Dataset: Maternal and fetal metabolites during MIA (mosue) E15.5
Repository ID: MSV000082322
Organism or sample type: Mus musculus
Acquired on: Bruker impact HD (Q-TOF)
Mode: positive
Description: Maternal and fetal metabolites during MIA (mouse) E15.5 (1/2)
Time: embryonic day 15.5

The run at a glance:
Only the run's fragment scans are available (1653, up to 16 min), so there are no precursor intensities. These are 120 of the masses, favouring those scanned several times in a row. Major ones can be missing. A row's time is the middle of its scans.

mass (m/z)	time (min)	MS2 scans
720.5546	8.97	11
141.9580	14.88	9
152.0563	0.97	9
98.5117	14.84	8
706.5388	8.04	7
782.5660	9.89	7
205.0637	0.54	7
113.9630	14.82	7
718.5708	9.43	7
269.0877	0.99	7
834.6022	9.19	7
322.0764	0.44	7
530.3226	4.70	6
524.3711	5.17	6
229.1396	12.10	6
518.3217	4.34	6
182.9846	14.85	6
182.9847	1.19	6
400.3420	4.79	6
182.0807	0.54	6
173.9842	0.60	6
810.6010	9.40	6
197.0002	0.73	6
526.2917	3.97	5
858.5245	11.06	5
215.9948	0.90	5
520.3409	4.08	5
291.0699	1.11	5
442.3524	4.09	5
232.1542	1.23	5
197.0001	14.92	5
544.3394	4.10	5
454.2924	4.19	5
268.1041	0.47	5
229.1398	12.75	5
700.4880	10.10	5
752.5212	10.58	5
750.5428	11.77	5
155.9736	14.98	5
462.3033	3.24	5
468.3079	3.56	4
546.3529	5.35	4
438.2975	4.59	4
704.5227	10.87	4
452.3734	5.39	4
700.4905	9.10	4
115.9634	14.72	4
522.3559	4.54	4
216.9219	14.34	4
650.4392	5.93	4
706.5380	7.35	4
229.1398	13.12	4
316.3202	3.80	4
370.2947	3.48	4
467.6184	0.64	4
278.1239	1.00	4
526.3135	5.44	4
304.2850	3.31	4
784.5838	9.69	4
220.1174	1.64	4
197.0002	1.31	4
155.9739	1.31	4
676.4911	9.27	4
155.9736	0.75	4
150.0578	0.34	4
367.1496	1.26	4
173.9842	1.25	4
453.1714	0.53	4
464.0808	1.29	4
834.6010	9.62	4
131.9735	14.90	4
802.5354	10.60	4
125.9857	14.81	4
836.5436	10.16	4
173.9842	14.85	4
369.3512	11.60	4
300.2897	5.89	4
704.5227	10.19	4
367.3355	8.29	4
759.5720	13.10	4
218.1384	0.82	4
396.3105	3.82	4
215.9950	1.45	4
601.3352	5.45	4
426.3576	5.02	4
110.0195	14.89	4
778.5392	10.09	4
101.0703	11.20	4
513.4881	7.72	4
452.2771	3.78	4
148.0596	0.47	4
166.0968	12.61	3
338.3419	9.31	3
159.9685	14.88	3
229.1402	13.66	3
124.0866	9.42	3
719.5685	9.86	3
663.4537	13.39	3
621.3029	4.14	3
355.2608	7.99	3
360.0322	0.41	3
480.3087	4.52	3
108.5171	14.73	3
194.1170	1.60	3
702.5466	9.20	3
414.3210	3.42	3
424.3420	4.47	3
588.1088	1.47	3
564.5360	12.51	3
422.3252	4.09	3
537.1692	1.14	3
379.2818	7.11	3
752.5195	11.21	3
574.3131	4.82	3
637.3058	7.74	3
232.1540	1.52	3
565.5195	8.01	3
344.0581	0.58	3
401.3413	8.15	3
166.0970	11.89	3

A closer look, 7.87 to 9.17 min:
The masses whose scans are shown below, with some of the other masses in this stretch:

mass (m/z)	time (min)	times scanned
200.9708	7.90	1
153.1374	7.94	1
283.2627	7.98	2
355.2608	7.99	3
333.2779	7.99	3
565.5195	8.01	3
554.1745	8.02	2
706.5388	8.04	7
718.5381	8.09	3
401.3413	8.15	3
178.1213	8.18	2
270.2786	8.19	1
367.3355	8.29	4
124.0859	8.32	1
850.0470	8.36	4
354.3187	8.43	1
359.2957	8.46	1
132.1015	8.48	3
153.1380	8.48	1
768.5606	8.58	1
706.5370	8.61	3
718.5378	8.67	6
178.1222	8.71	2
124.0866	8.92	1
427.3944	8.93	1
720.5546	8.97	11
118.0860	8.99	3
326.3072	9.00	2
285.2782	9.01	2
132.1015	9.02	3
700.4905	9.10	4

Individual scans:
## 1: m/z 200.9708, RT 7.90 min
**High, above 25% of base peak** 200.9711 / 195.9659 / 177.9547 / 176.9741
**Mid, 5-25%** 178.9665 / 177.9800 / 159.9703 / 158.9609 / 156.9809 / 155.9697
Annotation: Ion formula probably C9H3ClNaO2+.

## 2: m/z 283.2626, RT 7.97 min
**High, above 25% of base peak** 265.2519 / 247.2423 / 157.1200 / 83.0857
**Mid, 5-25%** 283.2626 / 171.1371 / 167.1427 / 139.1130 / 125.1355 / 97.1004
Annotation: Composition C18H35O2+; not identified further. Confidence 1.00.
Annotated peaks: 283.2626 precursor | 265.2519 C18H33O+ (loss of H2O) | 247.2423 C18H31+ (loss of 2 H2O) | 171.1371 C10H19O2+ (loss of C8H16) | 167.1427 C11H19O+ (loss of C7H16O) | 97.1004 C7H13+ (loss of C11H22O2) | 83.0857 C6H11+

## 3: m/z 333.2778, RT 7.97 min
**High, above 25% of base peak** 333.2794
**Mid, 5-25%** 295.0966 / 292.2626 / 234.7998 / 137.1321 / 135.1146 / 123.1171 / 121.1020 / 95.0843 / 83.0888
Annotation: Ion formula probably C22H37O2+.

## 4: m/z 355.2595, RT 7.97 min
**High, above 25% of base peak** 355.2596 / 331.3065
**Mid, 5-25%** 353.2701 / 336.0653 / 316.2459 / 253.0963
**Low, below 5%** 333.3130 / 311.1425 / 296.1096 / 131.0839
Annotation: Composition C22H36NaO2+; not identified further. This ion alone may not settle the call.

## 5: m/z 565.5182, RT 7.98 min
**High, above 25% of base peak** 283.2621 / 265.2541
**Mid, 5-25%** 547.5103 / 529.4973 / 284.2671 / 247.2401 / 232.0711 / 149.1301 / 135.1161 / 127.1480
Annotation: Composition C36H69O4+; not identified further. This ion alone may not settle the call. Confidence 0.93.
Annotated peaks: 529.4973 C36H65O2+ (loss of 2 H2O) | 283.2621 C18H35O2+ | 247.2401 C18H31+ | 135.1161 C10H15+ | 127.1480 C9H19+

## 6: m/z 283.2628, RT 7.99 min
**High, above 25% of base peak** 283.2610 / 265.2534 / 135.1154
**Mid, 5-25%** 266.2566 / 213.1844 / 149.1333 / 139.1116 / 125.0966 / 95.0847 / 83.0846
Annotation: Composition C18H35O2+; not identified further.

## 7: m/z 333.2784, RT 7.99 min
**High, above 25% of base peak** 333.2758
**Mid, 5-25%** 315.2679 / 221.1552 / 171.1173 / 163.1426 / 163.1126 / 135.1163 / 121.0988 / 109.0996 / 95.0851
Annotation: Composition C22H37O2+; not identified further.

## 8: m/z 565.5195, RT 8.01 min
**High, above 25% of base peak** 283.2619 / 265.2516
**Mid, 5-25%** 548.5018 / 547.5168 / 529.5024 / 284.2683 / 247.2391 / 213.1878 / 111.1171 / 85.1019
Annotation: Ion formula probably C36H69O4+. This ion alone may not settle the call. Confidence 0.77.
Annotated peaks: 283.2619 C18H35O2+ | 265.2516 C18H33O+ | 111.1171 C8H15+ | 85.1019 C6H13+

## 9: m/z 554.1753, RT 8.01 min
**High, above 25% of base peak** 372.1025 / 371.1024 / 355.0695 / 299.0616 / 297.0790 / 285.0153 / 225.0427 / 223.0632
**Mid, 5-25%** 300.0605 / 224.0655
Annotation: Likely siloxane background ion. Confidence 0.95.

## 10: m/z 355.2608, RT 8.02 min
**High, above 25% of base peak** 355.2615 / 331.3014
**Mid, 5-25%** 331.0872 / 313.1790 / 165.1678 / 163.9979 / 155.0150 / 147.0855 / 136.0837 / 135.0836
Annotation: Composition C22H36NaO2+; not identified further. This ion alone may not settle the call.

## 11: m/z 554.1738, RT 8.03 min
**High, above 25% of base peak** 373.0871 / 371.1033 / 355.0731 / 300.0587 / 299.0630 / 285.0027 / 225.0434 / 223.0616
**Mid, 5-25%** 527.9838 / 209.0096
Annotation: Likely siloxane background ion. Confidence 0.64.

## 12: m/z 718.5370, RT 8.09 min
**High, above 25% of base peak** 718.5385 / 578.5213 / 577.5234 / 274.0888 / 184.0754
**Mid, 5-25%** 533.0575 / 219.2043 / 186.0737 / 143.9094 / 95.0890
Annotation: Composition C39H77NO8P+; not identified further. A better scan would help confirm this.

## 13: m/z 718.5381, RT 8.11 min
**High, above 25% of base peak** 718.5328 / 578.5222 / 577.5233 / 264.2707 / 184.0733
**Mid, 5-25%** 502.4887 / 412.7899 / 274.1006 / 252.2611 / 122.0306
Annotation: Composition C39H77NO8P+; not identified further.

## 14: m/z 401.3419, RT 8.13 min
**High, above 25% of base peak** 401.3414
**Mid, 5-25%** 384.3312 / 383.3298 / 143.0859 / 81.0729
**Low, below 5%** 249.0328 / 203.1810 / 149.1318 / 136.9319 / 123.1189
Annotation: Likely formula C27H44O2 ([M+H]+, ion C27H45O2+).

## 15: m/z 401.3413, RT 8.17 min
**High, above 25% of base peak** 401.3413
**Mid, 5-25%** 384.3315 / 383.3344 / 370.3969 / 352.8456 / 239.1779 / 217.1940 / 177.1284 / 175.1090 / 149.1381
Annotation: Ion formula probably C27H45O2+.

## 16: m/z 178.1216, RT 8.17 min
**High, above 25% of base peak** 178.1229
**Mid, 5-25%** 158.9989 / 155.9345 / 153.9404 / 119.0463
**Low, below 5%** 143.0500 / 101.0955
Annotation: Ion formula probably C11H16NO+. A better scan would help confirm this.

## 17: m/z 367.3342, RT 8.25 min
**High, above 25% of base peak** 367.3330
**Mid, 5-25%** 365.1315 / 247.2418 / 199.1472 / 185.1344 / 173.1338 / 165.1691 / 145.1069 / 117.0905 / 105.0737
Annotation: Ion formula probably C27H43+. A better scan would help confirm this.

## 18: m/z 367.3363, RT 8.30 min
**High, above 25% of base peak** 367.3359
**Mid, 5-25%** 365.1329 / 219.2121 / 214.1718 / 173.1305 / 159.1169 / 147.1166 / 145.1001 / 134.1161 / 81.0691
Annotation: Ion formula probably C27H43+.

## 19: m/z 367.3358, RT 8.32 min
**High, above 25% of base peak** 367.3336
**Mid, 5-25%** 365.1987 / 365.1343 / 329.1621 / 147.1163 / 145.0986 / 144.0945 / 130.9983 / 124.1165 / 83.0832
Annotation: Ion formula probably C27H43+. A better scan would help confirm this. Much of the strong signal is not assigned to this ion.

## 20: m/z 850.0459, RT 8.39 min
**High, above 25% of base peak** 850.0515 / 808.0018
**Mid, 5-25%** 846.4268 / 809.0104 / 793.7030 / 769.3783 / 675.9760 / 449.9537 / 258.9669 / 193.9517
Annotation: No confident formula. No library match.

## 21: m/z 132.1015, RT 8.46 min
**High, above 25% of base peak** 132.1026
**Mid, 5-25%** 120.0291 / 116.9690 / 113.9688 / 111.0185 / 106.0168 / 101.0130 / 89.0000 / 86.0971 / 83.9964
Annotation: Composition C6H14NO2+; not identified further. A better scan would help confirm this.

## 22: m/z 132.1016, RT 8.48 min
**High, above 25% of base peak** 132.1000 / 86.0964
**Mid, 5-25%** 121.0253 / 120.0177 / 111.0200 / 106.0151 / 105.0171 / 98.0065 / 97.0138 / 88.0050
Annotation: Composition C6H14NO2+; not identified further. A better scan would help confirm this.

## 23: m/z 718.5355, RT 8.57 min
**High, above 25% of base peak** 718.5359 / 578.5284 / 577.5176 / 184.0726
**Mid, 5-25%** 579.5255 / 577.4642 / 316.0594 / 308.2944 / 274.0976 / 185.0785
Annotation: Composition C39H77NO8P+; not identified further. Confidence 0.99. Class: Glycerophospholipids.
Annotated peaks: 718.5359 precursor | 577.5176 C37H69O4+ (loss of C2H8NO4P) | 308.2944 C20H38NO+ | 184.0726 C5H15NO4P+

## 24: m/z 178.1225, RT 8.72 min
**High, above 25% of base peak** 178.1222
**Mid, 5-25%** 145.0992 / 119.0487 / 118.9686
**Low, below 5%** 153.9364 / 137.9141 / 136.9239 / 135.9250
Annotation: Ion formula probably C11H16NO+.

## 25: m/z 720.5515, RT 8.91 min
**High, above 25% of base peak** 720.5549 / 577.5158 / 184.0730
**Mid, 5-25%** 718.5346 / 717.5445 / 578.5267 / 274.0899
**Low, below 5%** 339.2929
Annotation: Fragments are those of a phosphatidylcholine. Mass fits PC 31:0, C39H78NO8P, as [M+H]+.
Annotated peaks: 720.5549 precursor | 578.5267 C33H73NO4P+ (loss of C6H6O4) | 577.5158 C37H69O4+ | 184.0730 C5H15NO4P+

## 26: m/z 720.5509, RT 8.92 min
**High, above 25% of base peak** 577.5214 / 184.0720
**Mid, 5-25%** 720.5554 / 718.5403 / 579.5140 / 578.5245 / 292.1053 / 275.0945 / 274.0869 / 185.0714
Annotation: Fragments are those of a phosphatidylcholine. Mass fits PC 31:0, C39H78NO8P, as [M+H]+. Only the total of carbons and double bonds is known.
Annotated peaks: 720.5554 precursor | 184.0720 C5H15NO4P+

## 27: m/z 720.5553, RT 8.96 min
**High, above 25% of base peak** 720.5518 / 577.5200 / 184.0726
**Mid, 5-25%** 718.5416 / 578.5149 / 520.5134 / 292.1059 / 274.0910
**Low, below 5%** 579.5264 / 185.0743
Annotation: Lipid: PC 31:0 (C39H78NO8P, [M+H]+). Only the total of carbons and double bonds is known.
Annotated peaks: 720.5518 precursor | 578.5149 C36H68NO4+ | 577.5200 C37H69O4+ | 184.0726 C5H15NO4P+

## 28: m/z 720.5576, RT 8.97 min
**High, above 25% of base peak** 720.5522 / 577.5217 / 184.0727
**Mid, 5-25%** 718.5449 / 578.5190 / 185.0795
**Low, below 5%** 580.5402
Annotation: [M+H]+ of PC 31:0, C39H78NO8P. Confidence 0.93.
Annotated peaks: 185.0795 C9H13O4+ | 184.0727 C5H15NO4P+

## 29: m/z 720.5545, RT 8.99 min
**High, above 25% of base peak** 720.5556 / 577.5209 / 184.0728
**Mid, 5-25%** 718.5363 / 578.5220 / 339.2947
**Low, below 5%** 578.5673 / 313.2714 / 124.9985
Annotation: Level 3: PC 31:0 | C39H78NO8P | [M+H]+. Sum composition; the individual chains are not resolved.
Annotated peaks: 720.5556 precursor | 313.2714 C19H37O3+ | 184.0728 C5H15NO4P+ | 124.9985 C2H6O4P+

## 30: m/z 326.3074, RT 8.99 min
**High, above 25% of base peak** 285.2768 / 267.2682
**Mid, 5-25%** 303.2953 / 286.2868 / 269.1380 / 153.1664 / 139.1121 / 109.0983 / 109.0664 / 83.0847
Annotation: By mass alone: 139.1121 C9H15O+, 83.0847 C6H11+. No confident formula. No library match.

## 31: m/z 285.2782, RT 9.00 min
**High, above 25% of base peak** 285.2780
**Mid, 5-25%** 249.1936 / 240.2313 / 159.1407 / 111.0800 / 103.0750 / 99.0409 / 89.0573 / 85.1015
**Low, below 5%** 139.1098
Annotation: Likely formula C18H36O2 ([M+H]+, ion C18H37O2+).

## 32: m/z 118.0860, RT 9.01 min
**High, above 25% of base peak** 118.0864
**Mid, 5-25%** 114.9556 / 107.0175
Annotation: Ion formula probably C5H12NO2+.

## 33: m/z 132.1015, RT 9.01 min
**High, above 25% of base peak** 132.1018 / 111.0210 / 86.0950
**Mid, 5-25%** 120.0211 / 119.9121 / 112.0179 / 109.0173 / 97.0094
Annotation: Composition C6H14NO2+; not identified further.

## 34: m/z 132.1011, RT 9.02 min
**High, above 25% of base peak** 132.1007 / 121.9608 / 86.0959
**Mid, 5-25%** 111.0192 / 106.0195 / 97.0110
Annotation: Ion formula probably C6H14NO2+. Confidence 0.54.
Annotated peaks: 132.1007 precursor | 86.0959 C5H12N+ (loss of CH2O2)
Structure candidates for C6H13NO2 [M+H]+, most likely first: Leucine, CC(C)CC(N)C(=O)O 36% | none of these 64%

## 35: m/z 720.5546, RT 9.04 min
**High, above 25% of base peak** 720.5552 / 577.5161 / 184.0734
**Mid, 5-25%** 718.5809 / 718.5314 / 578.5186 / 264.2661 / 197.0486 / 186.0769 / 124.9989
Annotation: phosphatidylcholine; PC 31:0; C39H78NO8P; [M+H]+. Sum composition; the individual chains are not resolved.
Annotated peaks: 720.5552 precursor | 577.5161 C37H69O4+ | 184.0734 C5H15NO4P+ | 124.9989 C2H6O4P+

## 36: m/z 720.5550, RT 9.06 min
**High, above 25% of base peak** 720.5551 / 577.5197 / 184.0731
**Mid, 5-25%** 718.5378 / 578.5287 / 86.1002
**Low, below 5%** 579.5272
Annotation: [M+H]+ of PC 31:0, C39H78NO8P (rule-based lipid annotation). Sum composition; the individual chains are not resolved.
Annotated peaks: 720.5551 precursor | 577.5197 C37H69O4+ | 184.0731 C5H15NO4P+

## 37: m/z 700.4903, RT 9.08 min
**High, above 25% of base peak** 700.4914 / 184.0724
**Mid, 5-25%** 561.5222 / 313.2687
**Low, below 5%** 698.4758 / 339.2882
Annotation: phosphatidylcholine; PC 30:3; C38H70NO8P; [M+H]+. Only the total of carbons and double bonds is known.
Annotated peaks: 700.4914 precursor | 561.5222 C37H69O3+ (loss of CH2NO5P) | 339.2882 C21H39O3+ | 184.0724 C5H15NO4P+

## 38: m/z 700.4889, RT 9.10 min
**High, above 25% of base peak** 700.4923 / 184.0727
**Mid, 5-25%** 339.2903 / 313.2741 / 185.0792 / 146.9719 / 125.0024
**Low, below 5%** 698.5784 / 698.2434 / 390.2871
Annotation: Lipid: PC 30:3 (C38H70NO8P, [M+H]+).
Annotated peaks: 700.4923 precursor | 313.2741 C19H37O3+ | 185.0792 C9H13O4+ | 184.0727 C5H15NO4P+

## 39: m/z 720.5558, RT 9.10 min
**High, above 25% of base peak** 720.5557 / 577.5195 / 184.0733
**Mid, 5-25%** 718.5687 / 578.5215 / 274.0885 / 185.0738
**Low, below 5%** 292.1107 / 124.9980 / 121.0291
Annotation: Fragments are those of a phosphatidylcholine. Mass fits PC 31:0, C39H78NO8P, as [M+H]+.
Annotated peaks: 720.5557 precursor | 577.5195 C37H69O4+ | 184.0733 C5H15NO4P+

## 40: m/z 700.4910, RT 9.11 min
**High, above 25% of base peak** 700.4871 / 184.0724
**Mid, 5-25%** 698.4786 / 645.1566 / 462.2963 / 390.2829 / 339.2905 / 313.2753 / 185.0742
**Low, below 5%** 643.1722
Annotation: [M+H]+ of PC 30:3, C38H70NO8P. Confidence 0.91.
Annotated peaks: 700.4871 precursor | 462.2963 C23H45NO6P+ | 339.2905 C24H37N+• | 313.2753 C22H35N+• | 184.0724 C5H15NO4P+

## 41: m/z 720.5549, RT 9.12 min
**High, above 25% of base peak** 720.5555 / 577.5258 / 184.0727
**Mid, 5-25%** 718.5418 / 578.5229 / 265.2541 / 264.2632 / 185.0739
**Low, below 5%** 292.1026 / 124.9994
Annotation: phosphatidylcholine; PC 31:0; C39H78NO8P; [M+H]+. Only the total of carbons and double bonds is known.
Annotated peaks: 720.5555 precursor | 578.5229 C33H73NO4P+ (loss of C6H6O4) | 184.0727 C5H15NO4P+ | 124.9994 C2H6O4P+

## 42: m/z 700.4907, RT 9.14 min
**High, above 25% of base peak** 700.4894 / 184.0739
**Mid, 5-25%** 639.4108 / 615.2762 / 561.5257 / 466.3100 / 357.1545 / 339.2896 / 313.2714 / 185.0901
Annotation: Ion formula probably C38H71NO8P+.

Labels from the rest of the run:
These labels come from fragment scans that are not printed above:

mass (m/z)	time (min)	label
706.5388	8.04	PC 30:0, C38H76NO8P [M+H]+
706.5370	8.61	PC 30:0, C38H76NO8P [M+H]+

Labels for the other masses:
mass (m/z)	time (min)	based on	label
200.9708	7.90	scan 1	tentatively C9H3ClNaO2+
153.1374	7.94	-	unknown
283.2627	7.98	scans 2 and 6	C18H35O2+
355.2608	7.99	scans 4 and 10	probably C22H36NaO2+
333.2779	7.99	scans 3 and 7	tentatively C22H37O2+
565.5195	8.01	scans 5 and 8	probably C36H69O4+
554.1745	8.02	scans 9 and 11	probably a siloxane background ion
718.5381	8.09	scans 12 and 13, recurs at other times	probably C39H77NO8P+ (perhaps background, or a peak's tail)
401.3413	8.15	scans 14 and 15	probably C27H44O2 [M+H]+
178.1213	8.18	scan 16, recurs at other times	tentatively C11H16NO+ (perhaps background, or a peak's tail)
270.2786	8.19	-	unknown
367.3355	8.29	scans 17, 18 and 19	tentatively C27H43+
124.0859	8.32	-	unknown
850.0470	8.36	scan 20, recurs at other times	unknown (perhaps background, or a peak's tail)
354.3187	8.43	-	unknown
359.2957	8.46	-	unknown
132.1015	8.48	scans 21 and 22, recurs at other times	probably C6H14NO2+ (perhaps background, or a peak's tail)
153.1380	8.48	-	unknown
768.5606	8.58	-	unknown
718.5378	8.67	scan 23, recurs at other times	C39H77NO8P+ (perhaps background, or a peak's tail)
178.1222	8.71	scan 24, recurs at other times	tentatively C11H16NO+ (perhaps background, or a peak's tail)
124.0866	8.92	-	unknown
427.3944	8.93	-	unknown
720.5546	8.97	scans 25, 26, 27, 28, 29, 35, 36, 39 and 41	PC 31:0, C39H78NO8P [M+H]+
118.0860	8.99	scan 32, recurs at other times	tentatively C5H12NO2+ (perhaps background, or a peak's tail)
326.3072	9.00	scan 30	unknown
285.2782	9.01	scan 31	probably C18H36O2 [M+H]+
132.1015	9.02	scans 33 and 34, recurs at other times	probably C6H14NO2+ (perhaps background, or a peak's tail)
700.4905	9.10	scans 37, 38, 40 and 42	PC 30:3, C38H70NO8P [M+H]+